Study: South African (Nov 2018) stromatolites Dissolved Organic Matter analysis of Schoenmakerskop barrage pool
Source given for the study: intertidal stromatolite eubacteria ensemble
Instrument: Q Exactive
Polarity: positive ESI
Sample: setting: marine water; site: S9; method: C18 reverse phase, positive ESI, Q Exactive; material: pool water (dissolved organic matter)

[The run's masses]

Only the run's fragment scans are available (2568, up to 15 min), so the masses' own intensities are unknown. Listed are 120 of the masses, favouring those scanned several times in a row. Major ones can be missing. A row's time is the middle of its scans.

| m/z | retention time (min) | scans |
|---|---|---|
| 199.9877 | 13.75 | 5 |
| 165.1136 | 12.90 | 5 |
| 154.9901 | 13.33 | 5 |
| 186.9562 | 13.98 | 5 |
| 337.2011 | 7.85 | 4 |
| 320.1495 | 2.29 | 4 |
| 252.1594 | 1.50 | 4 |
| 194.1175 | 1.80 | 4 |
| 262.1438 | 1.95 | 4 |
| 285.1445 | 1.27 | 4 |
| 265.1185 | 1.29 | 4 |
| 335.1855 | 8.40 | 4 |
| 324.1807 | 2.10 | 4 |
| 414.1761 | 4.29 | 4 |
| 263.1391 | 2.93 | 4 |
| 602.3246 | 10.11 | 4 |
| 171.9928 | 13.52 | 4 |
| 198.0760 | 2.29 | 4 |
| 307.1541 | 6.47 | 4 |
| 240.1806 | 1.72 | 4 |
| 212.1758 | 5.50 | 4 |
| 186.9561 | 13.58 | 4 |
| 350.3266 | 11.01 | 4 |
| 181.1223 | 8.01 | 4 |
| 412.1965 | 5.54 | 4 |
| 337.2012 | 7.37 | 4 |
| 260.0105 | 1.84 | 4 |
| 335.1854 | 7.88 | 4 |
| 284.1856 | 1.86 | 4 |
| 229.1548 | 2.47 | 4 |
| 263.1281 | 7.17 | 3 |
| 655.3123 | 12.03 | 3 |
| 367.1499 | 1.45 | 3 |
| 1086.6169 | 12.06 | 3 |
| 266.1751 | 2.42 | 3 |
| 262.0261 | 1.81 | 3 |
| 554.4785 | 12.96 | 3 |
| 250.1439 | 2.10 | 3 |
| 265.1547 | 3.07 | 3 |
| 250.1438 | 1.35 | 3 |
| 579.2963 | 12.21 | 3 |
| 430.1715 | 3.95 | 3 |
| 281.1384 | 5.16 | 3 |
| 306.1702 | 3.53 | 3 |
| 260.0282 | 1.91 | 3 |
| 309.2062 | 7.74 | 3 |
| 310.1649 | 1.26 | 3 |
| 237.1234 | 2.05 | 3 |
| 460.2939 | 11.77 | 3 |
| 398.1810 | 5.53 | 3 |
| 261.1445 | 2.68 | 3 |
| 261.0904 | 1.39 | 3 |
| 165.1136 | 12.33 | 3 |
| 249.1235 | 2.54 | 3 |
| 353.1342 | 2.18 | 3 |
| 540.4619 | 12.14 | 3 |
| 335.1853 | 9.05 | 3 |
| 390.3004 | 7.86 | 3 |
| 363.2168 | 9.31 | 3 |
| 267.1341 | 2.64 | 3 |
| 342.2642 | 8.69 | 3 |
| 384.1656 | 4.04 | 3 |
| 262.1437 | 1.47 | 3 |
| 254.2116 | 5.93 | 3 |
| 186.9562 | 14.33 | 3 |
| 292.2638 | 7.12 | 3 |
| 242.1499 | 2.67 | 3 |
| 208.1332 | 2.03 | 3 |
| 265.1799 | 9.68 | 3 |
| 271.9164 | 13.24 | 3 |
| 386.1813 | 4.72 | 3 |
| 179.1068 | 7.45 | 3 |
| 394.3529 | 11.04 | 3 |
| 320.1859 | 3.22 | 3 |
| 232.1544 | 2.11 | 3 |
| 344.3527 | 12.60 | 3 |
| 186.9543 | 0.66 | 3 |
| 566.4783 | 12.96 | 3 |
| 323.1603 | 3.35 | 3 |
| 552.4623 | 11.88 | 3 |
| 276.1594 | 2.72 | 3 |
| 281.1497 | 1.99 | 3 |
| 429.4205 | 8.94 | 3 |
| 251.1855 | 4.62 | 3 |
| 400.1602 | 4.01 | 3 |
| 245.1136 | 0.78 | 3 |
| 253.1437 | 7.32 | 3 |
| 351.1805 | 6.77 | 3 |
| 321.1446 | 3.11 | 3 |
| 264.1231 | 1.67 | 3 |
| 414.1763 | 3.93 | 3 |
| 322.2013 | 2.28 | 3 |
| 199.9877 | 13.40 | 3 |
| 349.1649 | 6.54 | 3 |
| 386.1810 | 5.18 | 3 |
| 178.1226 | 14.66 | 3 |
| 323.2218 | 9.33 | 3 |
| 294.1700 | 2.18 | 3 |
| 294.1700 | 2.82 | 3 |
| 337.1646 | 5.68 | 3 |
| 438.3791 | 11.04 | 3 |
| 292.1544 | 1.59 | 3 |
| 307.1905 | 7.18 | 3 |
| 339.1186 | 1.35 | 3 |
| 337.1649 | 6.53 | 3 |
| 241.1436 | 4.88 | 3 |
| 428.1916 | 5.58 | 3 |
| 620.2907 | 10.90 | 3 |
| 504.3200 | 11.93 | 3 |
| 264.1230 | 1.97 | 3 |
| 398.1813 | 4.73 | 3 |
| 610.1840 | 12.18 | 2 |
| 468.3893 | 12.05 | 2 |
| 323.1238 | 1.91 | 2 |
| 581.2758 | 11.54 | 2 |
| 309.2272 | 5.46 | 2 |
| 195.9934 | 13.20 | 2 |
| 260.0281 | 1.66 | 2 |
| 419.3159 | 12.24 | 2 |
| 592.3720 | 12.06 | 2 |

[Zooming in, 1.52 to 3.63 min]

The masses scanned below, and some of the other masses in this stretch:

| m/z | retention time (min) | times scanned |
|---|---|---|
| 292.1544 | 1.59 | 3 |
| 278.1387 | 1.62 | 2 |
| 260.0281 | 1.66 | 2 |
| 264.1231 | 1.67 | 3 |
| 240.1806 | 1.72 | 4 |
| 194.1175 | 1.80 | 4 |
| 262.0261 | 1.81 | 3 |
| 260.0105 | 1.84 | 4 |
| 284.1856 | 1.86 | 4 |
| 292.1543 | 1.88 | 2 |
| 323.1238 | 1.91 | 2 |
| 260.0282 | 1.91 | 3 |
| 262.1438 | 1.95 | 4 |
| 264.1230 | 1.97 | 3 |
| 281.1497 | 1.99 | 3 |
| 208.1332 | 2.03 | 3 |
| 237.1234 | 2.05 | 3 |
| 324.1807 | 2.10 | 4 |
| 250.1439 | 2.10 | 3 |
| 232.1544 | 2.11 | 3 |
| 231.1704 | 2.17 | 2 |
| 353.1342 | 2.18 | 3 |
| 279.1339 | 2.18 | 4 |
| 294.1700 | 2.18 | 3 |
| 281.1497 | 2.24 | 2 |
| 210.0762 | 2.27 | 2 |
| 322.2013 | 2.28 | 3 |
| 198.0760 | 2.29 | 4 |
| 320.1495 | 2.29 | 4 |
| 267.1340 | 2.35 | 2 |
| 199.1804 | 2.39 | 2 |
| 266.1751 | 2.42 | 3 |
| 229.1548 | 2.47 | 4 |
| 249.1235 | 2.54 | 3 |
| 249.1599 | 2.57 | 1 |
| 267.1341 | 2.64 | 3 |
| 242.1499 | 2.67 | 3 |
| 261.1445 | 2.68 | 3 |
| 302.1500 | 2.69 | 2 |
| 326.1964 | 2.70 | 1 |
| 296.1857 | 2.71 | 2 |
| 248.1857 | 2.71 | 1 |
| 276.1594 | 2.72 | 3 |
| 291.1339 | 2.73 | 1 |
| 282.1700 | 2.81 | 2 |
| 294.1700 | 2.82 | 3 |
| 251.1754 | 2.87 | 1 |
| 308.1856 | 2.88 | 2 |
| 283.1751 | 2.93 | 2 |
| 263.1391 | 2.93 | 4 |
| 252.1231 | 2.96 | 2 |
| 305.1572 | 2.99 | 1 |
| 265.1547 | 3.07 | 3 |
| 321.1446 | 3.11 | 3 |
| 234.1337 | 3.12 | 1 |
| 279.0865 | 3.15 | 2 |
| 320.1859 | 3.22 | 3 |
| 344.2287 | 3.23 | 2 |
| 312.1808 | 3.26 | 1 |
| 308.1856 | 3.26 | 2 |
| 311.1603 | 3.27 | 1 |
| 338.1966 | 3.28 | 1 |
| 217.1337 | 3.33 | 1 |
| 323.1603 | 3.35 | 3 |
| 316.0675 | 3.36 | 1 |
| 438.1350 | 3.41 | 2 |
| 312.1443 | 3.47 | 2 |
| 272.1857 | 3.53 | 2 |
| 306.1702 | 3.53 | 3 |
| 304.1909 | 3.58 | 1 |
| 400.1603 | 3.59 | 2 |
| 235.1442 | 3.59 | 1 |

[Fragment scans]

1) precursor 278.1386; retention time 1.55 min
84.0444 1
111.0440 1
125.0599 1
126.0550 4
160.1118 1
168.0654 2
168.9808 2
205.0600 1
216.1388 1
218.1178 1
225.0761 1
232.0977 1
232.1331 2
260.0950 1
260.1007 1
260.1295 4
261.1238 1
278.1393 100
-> Best ion formula, uncertain: C15H20NO4+. (p = 0.82).
Peak formulas, by exact mass:
  278.1393 = C15H20NO4+ precursor
  232.1331 = C14H18NO2+ loss of CH2O2
  232.0977 = C13H14NO3+ loss of C2H6O
  218.1178 = C13H16NO2+ loss of C2H4O2
  216.1388 = C14H18NO+ loss of CH2O3
  168.0654 = C8H10NO3+
  160.1118 = C11H14N+
  126.0550 = C6H8NO2+
  125.0599 = C7H9O2+
  111.0440 = C6H7O2+
  84.0444 = C4H6NO+

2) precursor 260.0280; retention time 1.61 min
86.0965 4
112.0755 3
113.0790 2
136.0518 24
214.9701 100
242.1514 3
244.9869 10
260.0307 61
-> Mass differences fit C2H7N to 214.9701. Ranked ion formulas (unconfirmed): C10H15BrNO2+ 0.46.

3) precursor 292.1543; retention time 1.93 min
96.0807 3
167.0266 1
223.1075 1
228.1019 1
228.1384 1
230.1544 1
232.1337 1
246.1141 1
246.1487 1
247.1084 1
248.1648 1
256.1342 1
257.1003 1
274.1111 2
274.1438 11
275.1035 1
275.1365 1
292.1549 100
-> Ion C16H22NO4+, likely [M+H]+ of C16H21NO4; structure open. (p = 0.90).
Structure candidates for C16H21NO4 [M+H]+, most likely first:
  O=C1CC2CC3C(=O)C4(O)N5CCCC13C4(C2)C(O)CC5 (0.09)
  O=C1C=C2C(O)(CCCN3CCC4=CCC(O)CC423)CO1 (0.09)
  something else (0.82)
Peak formulas, by exact mass:
  292.1549 = C16H22NO4+ precursor
  274.1438 = C16H20NO3+ loss of H2O
  248.1648 = C15H22NO2+ loss of CO2
  246.1487 = C15H20NO2+ loss of CH2O2
  232.1337 = C14H18NO2+ loss of C2H4O2
  230.1544 = C15H20NO+ loss of CH2O3
  228.1384 = C15H18NO+ loss of CH2O2 + H2O
  228.1019 = C14H14NO2+
  96.0807 = C6H10N+

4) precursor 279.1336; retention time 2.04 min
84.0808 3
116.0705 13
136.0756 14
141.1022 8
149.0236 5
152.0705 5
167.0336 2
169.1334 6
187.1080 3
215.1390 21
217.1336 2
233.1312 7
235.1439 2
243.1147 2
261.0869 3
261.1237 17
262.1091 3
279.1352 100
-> Best ion formula, uncertain: C14H19N2O4+. (p = 0.82).
Peak formulas, by exact mass:
  279.1352 = C14H19N2O4+ precursor
  261.1237 = C14H17N2O3+ loss of H2O
  235.1439 = C13H19N2O2+ loss of CO2
  217.1336 = C13H17N2O+ loss of CH2O3
  187.1080 = C8H15N2O3+ loss of C6H4O
  167.0336 = C8H7O4+
  152.0705 = C8H10NO2+
  149.0236 = C8H5O3+
  141.1022 = C7H13N2O+
  136.0756 = C8H10NO+
  116.0705 = C5H10NO2+
  84.0808 = C5H10N+

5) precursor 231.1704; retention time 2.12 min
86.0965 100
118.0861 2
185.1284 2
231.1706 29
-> [M+H]+ of C11H22N2O3; a weak lead is H-Ile-Val-OH, CCC(C)C(N)C(=O)NC(C(=O)O)C(C)C or something close to it. (p = 0.51). Likely class: Carboxylic acids and derivatives.
Peak formulas, by exact mass:
  231.1706 = C11H23N2O3+ precursor
  86.0965 = C5H12N+

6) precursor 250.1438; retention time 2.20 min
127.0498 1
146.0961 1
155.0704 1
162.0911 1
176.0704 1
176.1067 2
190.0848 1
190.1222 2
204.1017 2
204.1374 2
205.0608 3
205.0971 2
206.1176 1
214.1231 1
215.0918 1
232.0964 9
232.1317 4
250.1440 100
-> The ion is C14H20NO3+.

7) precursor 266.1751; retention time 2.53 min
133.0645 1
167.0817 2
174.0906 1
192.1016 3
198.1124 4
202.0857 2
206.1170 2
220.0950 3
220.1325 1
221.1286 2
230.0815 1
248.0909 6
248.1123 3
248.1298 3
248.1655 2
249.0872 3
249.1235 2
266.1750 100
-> The ion is C15H24NO3+.

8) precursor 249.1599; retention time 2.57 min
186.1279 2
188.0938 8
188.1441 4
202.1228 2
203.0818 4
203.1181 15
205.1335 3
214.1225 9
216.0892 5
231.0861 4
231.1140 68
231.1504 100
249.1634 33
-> The ion is C14H21N2O2+. Another ion of the same compound would help confirm this.

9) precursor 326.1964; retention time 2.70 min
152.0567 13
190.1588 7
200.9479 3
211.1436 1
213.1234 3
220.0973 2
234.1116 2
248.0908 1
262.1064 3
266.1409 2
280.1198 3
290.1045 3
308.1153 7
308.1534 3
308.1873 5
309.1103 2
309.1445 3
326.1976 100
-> Best ion formula, uncertain: C17H28NO5+. Another ion of the same compound would help confirm this.

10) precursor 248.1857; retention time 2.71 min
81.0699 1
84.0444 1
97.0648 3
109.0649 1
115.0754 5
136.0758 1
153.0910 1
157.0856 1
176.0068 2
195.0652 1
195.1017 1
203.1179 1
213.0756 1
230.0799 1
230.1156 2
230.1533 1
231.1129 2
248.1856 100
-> Best ion formula, uncertain: C12H26NO4+. This spectrum alone may not be enough to confirm it.

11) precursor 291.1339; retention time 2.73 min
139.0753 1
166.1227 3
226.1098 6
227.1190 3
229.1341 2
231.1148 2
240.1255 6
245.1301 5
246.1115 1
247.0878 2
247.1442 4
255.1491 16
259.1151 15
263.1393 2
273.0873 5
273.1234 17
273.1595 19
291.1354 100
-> Best ion formula, uncertain: C15H19N2O4+.

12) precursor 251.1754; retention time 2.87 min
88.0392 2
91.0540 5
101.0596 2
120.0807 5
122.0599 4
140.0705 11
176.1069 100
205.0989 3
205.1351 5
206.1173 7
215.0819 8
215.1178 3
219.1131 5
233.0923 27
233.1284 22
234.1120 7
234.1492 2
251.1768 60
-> By mass alone: 140.0705 C7H10NO2+, 120.0807 C8H10N+. Ranked ion formulas (unconfirmed): C14H23N2O2+ 0.44.

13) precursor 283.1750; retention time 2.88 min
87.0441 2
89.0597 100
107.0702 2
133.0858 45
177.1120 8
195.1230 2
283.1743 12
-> Hexaethylene glycol, C12H26O7, [M+H]+, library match (level 2). SMILES OCCOCCOCCOCCOCCOCCO. Class: Organic oxygen compounds / Organooxygen compounds.
Peak formulas, by exact mass:
  283.1743 = C12H27O7+ precursor
  195.1230 = C8H19O5+ (piece *OCCOCCOCCOCCO)
  177.1120 = C8H17O4+ (piece *CCOCCOCCOCCO)
  133.0858 = C6H13O3+ (piece *CCOCCOCCO)
  89.0597 = C4H9O2+ (piece *CCOCCO)
  87.0441 = C4H7O2+

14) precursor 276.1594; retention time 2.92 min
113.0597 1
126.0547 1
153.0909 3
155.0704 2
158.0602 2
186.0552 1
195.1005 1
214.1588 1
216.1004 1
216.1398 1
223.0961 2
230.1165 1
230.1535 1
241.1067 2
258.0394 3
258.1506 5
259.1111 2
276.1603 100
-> Best ion formula, uncertain: C16H22NO3+. (p = 0.88).
Peak formulas, by exact mass:
  276.1603 = C16H22NO3+ precursor
  230.1535 = C15H20NO+ loss of CH2O2
  230.1165 = C14H16NO2+ loss of C2H6O
  214.1588 = C15H20N+ loss of CH2O3
  195.1005 = C11H15O3+ loss of C5H7N
  158.0602 = C10H8NO+
  155.0704 = C8H11O3+
  153.0909 = C9H13O2+
  126.0547 = C6H8NO2+
  113.0597 = C6H9O2+

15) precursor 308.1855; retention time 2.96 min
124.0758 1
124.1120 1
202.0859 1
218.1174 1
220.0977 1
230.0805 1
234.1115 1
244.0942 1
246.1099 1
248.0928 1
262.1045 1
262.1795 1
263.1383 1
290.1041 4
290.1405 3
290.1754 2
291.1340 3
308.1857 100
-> Best ion formula, uncertain: C17H26NO4+. This scan alone may not settle the call.

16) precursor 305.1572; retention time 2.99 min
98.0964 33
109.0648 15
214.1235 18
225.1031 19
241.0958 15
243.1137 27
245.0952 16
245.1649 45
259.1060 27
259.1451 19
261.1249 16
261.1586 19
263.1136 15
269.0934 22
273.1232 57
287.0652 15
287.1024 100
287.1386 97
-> Appears at about the same time as scan 13, and together they fit one molecule, C12H26O7, as [M+H]+ there and [M+Na]+ here. Going by this scan only: By mass alone: 109.0648 C7H9O+, 98.0964 C6H12N+.

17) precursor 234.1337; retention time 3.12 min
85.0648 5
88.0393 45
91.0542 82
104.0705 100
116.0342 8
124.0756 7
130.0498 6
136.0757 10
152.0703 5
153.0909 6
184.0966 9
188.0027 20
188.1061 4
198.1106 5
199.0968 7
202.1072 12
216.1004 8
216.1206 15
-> [M+H]+ of C10H19NO5; a weak lead is Methyl pantothenate, COC(=O)CCNC(=O)C(O)C(C)(C)CO or something close to it. (p = 0.50). Likely class: Carboxylic acids and derivatives.
Structure candidates for C10H19NO5 [M+H]+, most likely first:
  Methyl pantothenate, COC(=O)CCNC(=O)C(O)C(C)(C)CO (0.16)
  something else (0.84)
Peak formulas, by exact mass:
  202.1072 = C9H16NO4+ loss of CH4O
  199.0968 = C10H15O4+ loss of H2O + NH3
  184.0966 = C9H14NO3+
  153.0909 = C9H13O2+
  152.0703 = C8H10NO2+
  136.0757 = C8H10NO+
  130.0498 = C5H8NO3+
  124.0756 = C7H10NO+
  116.0342 = C4H6NO3+
  104.0705 = C4H10NO2+
  91.0542 = C7H7+
  88.0393 = C3H6NO2+
  85.0648 = C5H9O+

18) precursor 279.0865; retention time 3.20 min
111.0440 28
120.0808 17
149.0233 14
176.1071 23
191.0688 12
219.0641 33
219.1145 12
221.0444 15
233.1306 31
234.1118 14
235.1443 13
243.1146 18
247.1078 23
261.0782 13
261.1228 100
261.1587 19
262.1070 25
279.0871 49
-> Mass differences fit C2H4O2 to 219.0641. By mass alone: 120.0808 C8H10N+, 111.0440 C6H7O2+.

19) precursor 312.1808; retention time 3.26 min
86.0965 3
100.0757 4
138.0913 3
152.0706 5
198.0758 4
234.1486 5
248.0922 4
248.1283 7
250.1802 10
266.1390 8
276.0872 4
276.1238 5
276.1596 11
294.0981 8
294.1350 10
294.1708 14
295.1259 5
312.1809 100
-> Best ion formula, uncertain: C16H26NO5+. (p = 0.86).
Peak formulas, by exact mass:
  312.1809 = C16H26NO5+ precursor
  294.1708 = C16H24NO4+ loss of H2O
  276.1596 = C16H22NO3+ loss of 2 H2O
  266.1390 = C14H20NO4+ loss of C2H6O
  250.1802 = C15H24NO2+ loss of CH2O3
  248.1283 = C14H18NO3+
  234.1486 = C14H20NO2+ loss of C2H6O3
  198.0758 = C9H12NO4+
  152.0706 = C8H10NO2+
  138.0913 = C8H12NO+
  100.0757 = C5H10NO+
  86.0965 = C5H12N+

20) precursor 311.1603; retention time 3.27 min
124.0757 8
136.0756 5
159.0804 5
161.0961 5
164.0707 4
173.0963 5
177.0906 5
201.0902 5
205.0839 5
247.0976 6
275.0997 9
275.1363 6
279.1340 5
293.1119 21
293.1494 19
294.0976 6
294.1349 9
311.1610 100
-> Best ion formula, uncertain: C15H23N2O5+. (p = 0.89).
Peak formulas, by exact mass:
  311.1610 = C15H23N2O5+ precursor
  293.1494 = C15H21N2O4+ loss of H2O
  279.1340 = C14H19N2O4+ loss of CH4O
  201.0902 = C13H13O2+
  177.0906 = C11H13O2+
  173.0963 = C12H13O+
  164.0707 = C9H10NO2+
  161.0961 = C11H13O+
  159.0804 = C11H11O+
  136.0756 = C8H10NO+
  124.0757 = C7H10NO+

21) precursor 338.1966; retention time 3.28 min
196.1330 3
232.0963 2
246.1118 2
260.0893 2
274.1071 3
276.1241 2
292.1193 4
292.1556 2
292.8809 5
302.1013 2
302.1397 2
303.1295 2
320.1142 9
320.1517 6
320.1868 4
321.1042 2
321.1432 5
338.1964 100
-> Best ion formula, uncertain: C18H28NO5+. Another ion of the same compound would help confirm this.

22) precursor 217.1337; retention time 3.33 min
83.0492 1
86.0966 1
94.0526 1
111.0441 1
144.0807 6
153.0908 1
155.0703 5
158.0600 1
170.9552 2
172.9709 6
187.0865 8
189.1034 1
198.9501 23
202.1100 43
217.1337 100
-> Ion C13H17N2O+, likely [M+H]+ of C13H16N2O; structure open. (p = 0.81).
Peak formulas, by exact mass:
  217.1337 = C13H17N2O+ precursor
  202.1100 = C12H14N2O+•
  187.0865 = C11H11N2O+ loss of C2H6
  144.0807 = C10H10N+ loss of C3H7NO

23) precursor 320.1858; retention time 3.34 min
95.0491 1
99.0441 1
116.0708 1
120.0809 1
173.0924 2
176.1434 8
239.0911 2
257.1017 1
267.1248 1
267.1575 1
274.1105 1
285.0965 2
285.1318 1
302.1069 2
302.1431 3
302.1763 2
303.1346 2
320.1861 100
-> The ion is C18H26NO4+.

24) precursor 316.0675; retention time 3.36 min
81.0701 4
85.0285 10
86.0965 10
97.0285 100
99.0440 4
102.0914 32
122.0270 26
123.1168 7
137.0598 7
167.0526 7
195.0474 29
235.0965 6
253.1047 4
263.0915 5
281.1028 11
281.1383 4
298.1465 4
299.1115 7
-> By mass alone: 137.0598 C8H9O2+, 102.0914 C5H12NO+, 97.0285 C5H5O2+, 86.0965 C5H12N+, 85.0285 C4H5O2+.

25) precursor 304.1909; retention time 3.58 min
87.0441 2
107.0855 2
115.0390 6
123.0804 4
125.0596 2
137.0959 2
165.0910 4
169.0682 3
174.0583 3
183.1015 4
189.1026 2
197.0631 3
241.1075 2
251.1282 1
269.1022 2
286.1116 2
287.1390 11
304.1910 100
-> By mass alone: 165.0910 C10H13O2+, 137.0959 C9H13O+, 125.0596 C7H9O2+, 123.0804 C8H11O+, 115.0390 C5H7O3+, 107.0855 C8H11+, 87.0441 C4H7O2+.

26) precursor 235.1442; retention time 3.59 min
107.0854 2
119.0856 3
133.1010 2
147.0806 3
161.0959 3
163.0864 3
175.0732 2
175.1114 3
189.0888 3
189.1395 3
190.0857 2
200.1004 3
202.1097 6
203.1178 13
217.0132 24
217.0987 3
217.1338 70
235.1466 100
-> Mass differences fit H2O to 217.1338, CH4O to 203.1178.

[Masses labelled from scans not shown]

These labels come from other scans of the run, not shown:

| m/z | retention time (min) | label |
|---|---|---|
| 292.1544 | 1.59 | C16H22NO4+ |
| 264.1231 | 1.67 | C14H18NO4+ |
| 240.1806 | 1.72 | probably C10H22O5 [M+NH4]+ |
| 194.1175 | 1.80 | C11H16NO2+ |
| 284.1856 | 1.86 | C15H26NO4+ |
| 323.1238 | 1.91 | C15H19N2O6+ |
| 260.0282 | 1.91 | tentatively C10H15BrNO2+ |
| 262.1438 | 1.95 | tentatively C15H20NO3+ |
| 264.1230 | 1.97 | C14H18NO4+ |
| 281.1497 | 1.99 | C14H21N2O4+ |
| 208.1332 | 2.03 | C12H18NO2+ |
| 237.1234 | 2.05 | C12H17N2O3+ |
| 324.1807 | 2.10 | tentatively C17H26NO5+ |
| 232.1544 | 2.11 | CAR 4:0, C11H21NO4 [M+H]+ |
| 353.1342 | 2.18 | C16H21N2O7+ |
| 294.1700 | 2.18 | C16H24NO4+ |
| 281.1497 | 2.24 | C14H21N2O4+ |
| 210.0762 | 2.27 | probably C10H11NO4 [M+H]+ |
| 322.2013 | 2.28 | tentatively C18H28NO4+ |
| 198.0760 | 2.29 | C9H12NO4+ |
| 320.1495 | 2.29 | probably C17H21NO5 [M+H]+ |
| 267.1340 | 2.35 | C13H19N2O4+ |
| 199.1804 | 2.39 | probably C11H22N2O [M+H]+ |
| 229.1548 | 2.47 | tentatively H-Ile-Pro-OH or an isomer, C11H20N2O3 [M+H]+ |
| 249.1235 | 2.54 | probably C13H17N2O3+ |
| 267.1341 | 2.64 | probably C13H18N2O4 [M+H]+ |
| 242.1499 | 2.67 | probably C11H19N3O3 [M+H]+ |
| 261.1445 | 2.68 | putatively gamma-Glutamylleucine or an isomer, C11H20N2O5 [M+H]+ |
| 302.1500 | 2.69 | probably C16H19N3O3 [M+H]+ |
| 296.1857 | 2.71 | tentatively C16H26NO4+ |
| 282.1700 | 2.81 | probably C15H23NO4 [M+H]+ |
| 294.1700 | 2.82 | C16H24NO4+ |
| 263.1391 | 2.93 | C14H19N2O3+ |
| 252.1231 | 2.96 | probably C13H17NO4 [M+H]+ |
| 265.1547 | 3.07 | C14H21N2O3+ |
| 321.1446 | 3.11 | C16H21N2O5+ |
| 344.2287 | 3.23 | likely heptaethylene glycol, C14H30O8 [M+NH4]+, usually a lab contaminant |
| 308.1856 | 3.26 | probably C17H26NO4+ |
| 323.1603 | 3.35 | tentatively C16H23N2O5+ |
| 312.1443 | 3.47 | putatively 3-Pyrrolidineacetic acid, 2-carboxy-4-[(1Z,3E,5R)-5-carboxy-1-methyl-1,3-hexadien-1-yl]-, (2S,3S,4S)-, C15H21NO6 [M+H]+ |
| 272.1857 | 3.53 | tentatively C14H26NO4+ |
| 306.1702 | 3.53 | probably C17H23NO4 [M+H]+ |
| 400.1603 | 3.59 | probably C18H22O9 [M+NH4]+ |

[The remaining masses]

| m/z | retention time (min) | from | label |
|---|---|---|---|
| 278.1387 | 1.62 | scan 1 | tentatively C15H20NO4+ |
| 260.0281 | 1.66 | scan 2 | not assigned |
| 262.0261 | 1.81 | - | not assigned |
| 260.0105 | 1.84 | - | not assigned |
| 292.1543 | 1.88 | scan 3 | probably C16H21NO4 [M+H]+ |
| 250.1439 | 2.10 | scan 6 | probably C14H20NO3+ |
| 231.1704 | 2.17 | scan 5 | tentatively H-Ile-Val-OH or an isomer, C11H22N2O3 [M+H]+ |
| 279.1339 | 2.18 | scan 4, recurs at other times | tentatively C14H19N2O4+ (perhaps background, or a peak's tail) |
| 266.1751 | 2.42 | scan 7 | probably C15H24NO3+ |
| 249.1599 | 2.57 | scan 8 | probably C14H21N2O2+ |
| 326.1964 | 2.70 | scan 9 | tentatively C17H28NO5+ |
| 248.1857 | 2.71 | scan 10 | tentatively C12H26NO4+ |
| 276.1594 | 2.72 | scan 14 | tentatively C16H22NO3+ |
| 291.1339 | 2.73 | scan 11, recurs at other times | tentatively C15H19N2O4+ (perhaps background, or a peak's tail) |
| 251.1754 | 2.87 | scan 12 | not assigned |
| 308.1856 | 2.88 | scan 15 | tentatively C17H26NO4+ |
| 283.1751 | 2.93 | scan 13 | putatively Hexaethylene glycol, C12H26O7 [M+H]+, usually a lab contaminant |
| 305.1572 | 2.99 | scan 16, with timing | probably [M+Na]+ of the molecule that gives 283.1751 (putatively Hexaethylene glycol), usually a lab contaminant |
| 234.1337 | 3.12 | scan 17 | tentatively Methyl pantothenate or an isomer, C10H19NO5 [M+H]+ |
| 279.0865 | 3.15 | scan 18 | not assigned |
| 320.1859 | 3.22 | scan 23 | probably C18H26NO4+ |
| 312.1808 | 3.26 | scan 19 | tentatively C16H26NO5+ |
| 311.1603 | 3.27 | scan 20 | tentatively C15H23N2O5+ |
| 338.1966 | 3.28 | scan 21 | tentatively C18H28NO5+ |
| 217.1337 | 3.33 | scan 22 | probably C13H16N2O [M+H]+ |
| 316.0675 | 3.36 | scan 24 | not assigned |
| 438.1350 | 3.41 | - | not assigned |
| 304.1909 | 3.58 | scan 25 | not assigned |
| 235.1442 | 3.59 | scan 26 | not assigned |

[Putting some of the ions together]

- At 2.93 min, 2 masses probably come from one molecule, putatively Hexaethylene glycol (C12H26O7), usually a lab contaminant: 283.1751 [M+H]+ and 305.1572 [M+Na]+.